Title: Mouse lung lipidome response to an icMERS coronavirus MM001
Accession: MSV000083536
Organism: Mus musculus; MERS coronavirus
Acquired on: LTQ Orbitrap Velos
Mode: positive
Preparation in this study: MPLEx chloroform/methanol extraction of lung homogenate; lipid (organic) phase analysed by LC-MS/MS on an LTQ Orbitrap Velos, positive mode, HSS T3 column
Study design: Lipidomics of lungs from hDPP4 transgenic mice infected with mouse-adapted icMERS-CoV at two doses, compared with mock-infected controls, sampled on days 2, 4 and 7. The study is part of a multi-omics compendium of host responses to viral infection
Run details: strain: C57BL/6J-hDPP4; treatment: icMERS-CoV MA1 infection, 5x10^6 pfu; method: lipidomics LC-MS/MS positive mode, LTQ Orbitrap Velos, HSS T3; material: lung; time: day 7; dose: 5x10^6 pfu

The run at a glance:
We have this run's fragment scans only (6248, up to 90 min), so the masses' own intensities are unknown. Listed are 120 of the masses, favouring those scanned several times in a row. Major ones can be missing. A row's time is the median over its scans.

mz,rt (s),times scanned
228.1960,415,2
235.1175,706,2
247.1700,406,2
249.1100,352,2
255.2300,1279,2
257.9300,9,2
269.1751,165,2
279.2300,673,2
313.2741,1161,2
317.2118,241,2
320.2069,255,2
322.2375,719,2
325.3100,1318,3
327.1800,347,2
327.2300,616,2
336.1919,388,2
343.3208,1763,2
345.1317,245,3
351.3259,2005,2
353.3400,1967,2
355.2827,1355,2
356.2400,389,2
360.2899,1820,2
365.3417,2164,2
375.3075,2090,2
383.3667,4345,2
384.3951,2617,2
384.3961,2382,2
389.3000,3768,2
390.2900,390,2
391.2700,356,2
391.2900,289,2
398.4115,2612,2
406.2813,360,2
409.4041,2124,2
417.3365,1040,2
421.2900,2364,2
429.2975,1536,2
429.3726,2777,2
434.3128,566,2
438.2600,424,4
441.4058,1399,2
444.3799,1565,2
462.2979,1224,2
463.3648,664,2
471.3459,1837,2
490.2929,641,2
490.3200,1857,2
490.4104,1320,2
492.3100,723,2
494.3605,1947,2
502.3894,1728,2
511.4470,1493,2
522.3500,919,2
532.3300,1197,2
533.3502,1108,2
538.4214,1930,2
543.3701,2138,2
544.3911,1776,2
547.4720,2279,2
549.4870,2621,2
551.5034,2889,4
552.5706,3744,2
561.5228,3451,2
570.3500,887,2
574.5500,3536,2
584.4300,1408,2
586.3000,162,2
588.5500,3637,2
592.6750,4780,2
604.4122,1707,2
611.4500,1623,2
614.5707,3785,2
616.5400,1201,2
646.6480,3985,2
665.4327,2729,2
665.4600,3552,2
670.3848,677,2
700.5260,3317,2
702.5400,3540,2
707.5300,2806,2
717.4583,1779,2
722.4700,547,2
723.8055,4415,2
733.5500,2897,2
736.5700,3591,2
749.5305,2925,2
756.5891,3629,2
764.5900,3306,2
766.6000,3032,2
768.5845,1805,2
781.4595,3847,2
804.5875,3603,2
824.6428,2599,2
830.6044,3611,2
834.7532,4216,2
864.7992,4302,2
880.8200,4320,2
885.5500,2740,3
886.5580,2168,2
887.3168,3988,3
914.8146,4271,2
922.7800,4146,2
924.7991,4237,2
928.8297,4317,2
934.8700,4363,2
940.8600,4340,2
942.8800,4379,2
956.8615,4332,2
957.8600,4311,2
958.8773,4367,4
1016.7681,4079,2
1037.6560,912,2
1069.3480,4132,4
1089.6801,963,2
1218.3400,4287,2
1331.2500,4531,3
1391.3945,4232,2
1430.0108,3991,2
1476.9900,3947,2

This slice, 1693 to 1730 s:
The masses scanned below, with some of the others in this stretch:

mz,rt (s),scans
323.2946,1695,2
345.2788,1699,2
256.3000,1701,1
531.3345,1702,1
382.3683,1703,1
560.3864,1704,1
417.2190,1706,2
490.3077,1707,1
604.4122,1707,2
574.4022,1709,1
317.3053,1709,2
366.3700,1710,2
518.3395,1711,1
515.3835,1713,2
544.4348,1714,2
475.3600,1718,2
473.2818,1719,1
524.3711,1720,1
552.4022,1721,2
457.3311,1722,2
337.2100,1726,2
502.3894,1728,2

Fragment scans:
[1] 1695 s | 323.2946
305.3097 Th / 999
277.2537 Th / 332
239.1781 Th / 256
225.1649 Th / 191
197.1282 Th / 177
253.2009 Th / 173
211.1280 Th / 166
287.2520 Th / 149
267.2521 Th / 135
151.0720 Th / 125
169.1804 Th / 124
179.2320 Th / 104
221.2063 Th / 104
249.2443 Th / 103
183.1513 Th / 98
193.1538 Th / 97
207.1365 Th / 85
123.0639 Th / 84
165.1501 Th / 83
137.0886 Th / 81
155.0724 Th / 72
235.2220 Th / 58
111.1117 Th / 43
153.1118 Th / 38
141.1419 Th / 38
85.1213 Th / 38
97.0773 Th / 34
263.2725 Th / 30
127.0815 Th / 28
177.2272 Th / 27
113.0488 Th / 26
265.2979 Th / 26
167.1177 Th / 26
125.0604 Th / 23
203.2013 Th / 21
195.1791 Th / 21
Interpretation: Losses from the precursor: C2H6O to 277.2537. Composition C21H39O2+; not identified further. This scan alone may not settle the call. Some main peaks are unassigned, so the spectrum may be mixed.

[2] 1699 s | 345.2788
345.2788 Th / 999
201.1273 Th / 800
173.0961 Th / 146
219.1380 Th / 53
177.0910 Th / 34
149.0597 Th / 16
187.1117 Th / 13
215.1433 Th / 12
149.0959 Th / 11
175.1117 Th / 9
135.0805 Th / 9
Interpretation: Composition C23H37O2+; not identified further. Confidence 0.97.

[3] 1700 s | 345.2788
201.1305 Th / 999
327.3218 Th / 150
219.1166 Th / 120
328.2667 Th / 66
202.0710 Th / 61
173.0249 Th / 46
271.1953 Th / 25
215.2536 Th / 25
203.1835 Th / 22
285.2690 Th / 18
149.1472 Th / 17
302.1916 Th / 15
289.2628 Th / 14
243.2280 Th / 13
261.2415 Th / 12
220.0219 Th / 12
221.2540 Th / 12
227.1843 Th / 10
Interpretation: Composition C23H37O2+; not identified further. This scan alone may not settle the call. Some main peaks are unassigned, so the spectrum may be mixed.

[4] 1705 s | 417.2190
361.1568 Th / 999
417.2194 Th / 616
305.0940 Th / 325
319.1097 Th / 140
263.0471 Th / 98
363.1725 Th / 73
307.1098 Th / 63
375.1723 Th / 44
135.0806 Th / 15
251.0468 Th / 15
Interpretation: Losses from the precursor: C4H8 to 361.1568. Ranked ion formulas (unconfirmed): C24H34O4P+, score 0.22. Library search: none.

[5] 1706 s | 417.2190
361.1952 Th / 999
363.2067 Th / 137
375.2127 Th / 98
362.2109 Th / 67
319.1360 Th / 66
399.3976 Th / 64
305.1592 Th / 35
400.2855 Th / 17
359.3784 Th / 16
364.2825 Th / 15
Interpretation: Ranked ion formulas (unconfirmed): C23H33N2O3S+, score 0.11. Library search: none.

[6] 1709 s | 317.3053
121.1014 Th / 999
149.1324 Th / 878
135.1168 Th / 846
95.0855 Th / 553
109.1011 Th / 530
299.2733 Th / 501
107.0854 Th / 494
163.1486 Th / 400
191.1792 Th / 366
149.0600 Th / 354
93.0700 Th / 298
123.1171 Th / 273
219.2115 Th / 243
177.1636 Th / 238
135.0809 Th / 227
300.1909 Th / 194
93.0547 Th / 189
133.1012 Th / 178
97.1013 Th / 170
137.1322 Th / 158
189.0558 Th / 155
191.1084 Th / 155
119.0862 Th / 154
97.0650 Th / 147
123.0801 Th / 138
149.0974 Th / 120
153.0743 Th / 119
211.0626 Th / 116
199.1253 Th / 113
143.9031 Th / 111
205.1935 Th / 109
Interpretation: A weak lead: MG O-16:0, C19H40O3, [M+H]+. Confidence 0.60.

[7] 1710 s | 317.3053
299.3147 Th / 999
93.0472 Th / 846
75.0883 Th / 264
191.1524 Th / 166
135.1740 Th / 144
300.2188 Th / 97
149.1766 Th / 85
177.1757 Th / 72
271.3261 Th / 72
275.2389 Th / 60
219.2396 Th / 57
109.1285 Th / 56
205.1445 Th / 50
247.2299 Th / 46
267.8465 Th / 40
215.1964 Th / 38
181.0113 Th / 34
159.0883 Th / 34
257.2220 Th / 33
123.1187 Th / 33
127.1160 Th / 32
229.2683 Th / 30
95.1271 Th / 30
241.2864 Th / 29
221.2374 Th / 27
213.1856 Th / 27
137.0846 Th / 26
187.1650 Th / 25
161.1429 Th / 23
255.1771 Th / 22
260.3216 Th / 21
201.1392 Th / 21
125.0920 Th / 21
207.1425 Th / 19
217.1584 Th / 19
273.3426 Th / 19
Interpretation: Composition C19H41O3+; not identified further. This scan alone may not settle the call. Some main peaks are unassigned, so the spectrum may be mixed.

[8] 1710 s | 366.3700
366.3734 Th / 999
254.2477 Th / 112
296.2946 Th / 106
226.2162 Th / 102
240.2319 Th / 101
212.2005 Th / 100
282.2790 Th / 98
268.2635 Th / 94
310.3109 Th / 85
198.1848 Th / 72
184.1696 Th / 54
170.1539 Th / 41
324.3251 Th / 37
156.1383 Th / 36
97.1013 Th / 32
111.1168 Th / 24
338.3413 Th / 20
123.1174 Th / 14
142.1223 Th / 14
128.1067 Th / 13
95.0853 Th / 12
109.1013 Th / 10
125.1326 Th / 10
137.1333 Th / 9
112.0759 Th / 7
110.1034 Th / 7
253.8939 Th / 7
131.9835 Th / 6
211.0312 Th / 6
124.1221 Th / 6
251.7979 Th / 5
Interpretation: Losses from the precursor: C2H4 to 338.3413, C3H6 to 324.3251. Ion C24H48NO+, likely [M+H]+ of C24H47NO; structure open. Confidence 0.98.

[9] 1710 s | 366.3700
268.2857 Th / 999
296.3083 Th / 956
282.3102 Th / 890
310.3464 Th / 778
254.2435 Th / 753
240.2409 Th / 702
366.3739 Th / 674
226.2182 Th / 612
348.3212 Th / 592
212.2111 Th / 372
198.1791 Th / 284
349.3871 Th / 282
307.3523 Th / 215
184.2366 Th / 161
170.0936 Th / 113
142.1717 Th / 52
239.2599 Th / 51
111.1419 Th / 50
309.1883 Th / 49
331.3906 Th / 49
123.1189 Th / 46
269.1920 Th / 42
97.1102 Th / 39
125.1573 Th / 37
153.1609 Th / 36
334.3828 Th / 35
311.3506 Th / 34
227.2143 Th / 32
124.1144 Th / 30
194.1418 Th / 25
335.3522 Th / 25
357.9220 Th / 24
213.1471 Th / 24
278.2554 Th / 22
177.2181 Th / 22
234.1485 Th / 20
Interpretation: Composition C24H48NO+; not identified further. This scan alone may not settle the call. Some main peaks are unassigned, so the spectrum may be mixed.

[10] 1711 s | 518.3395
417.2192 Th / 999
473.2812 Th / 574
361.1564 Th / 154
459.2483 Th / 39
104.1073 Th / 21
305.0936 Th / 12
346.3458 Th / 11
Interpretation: Losses from the precursor: C2H7N to 473.2812. Ranked ion formulas (unconfirmed): C29H48N3O3S+, score 0.15. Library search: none.

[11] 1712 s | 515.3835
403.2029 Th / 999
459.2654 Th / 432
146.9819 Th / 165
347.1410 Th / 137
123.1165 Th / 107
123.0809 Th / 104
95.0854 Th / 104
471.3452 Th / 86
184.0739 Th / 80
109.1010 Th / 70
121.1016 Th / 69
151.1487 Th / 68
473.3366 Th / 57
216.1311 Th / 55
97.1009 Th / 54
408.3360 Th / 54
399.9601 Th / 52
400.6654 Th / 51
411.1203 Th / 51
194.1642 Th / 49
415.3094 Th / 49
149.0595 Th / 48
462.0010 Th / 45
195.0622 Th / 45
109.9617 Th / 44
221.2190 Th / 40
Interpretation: Low-mass fragments fit 151.1487 C11H19+, 123.1165 C9H15+, 121.1016 C9H13+, 109.1010 C8H13+, 95.0854 C7H11+. No formula scored well. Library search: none.

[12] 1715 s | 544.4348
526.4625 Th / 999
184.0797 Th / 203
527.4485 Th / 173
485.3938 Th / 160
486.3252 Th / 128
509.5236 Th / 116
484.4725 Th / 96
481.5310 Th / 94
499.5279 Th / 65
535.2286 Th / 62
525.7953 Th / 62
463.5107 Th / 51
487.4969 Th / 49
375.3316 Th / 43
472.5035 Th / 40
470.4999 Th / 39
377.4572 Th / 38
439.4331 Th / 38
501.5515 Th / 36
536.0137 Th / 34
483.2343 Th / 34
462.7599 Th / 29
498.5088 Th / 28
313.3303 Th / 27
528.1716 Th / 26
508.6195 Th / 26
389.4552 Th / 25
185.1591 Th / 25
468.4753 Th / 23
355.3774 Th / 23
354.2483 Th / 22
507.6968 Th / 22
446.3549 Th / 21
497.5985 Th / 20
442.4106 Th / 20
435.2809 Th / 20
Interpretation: Ion formula probably C34H58NO4+. This scan alone may not settle the call. Some main peaks are unassigned, so the spectrum may be mixed.

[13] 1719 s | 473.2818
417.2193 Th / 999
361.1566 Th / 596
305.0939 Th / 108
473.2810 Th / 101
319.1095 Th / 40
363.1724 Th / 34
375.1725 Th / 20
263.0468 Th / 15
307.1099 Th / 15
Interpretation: Ion C28H42O4P+, likely [M+H]+ of C28H41O4P; structure open. Confidence 0.92.
Possible structures for C28H41O4P [M+H]+ (probability): CC(C)(C)c1cc2c(c(C(C)(C)C)c1)OP(=O)(O)Oc1c-2cc(C(C)(C)C)cc1C(C)(C)C, p=49%; CCCc1cc2c(c(C(C)(C)C)c1)OP(=O)(O)Oc1c(cc(CCC)cc1C(C)(C)C)CC2, p=3%; not listed, p=48%

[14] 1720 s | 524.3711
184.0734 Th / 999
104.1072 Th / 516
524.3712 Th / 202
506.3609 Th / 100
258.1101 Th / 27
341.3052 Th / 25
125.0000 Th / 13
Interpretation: lysophosphatidylcholine; LPC 18:0; C26H54NO7P; [M+H]+.

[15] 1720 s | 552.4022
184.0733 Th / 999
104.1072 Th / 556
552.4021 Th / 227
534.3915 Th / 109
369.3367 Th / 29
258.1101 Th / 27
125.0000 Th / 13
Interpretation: [M+H]+ of LPC 20:0, C28H58NO7P (rule-based lipid annotation).

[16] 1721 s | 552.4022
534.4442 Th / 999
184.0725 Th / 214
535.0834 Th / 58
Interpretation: Ion formula probably C28H59NO7P+. Some main peaks are unassigned, so the spectrum may be mixed.

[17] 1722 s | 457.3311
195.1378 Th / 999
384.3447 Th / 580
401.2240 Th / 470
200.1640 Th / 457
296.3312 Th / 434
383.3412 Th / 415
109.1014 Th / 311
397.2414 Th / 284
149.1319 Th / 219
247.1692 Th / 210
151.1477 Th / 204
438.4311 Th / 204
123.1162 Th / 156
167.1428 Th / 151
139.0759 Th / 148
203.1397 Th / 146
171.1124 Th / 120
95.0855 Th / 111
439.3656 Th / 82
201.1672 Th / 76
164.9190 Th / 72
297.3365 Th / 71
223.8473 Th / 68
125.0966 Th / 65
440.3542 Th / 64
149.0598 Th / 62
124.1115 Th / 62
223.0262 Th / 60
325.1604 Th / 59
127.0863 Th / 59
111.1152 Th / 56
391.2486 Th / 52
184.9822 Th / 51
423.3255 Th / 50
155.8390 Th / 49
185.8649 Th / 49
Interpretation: Low-mass fragments fit 151.1477 C11H19+, 109.1014 C8H13+, 95.0855 C7H11+. No formula scored well. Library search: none.

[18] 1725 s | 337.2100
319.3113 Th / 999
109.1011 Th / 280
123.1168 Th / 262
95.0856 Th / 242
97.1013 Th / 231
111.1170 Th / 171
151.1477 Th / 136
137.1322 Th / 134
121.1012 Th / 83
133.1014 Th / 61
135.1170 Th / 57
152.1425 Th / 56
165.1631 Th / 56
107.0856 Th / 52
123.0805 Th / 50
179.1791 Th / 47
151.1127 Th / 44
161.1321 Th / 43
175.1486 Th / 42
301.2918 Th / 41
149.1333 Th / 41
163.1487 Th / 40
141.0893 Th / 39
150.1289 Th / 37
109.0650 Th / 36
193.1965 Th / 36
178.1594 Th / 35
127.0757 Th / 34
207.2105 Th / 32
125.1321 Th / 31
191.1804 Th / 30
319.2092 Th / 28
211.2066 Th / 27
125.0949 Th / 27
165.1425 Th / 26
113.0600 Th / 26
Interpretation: Low-mass fragments fit 123.1168 C9H15+, 111.1170 C8H15+, 109.1011 C8H13+, 97.1013 C7H13+, 95.0856 C7H11+. No formula scored well. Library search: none.

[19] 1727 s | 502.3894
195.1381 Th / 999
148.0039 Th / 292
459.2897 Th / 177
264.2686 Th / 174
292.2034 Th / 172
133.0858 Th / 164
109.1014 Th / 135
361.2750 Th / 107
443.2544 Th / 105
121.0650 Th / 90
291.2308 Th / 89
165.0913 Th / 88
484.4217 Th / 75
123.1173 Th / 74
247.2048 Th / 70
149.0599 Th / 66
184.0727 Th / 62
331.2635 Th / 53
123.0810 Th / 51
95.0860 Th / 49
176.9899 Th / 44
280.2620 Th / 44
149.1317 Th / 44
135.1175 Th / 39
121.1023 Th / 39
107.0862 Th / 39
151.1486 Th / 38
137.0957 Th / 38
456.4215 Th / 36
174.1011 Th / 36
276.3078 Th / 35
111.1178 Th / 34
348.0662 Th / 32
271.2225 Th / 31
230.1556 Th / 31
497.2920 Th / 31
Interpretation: Low-mass fragments fit 123.1173 C9H15+, 109.1014 C8H13+. Ranked ion formulas (unconfirmed): C31H52NO4+, score 0.52. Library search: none.

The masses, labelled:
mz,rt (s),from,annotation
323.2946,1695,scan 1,probably C21H39O2+ (the spectrum may be mixed)
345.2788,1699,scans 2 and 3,C23H37O2+
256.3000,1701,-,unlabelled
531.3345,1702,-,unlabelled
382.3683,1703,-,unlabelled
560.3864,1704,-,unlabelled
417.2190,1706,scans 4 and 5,unlabelled
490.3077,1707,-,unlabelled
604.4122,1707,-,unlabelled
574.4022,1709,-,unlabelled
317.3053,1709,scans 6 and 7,"tentatively MG O-16:0, C19H40O3 [M+H]+"
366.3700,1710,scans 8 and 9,probably C24H47NO [M+H]+
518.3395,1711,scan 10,unlabelled
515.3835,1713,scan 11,unlabelled
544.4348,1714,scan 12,tentatively C34H58NO4+ (the spectrum may be mixed)
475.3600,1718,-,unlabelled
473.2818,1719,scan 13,probably C28H41O4P [M+H]+
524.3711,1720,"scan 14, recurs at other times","LPC 18:0, C26H54NO7P [M+H]+ (perhaps background, or a peak's tail)"
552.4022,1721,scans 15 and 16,"LPC 20:0, C28H58NO7P [M+H]+"
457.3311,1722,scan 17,unlabelled
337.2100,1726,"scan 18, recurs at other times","unlabelled (perhaps background, or a peak's tail)"
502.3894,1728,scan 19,unlabelled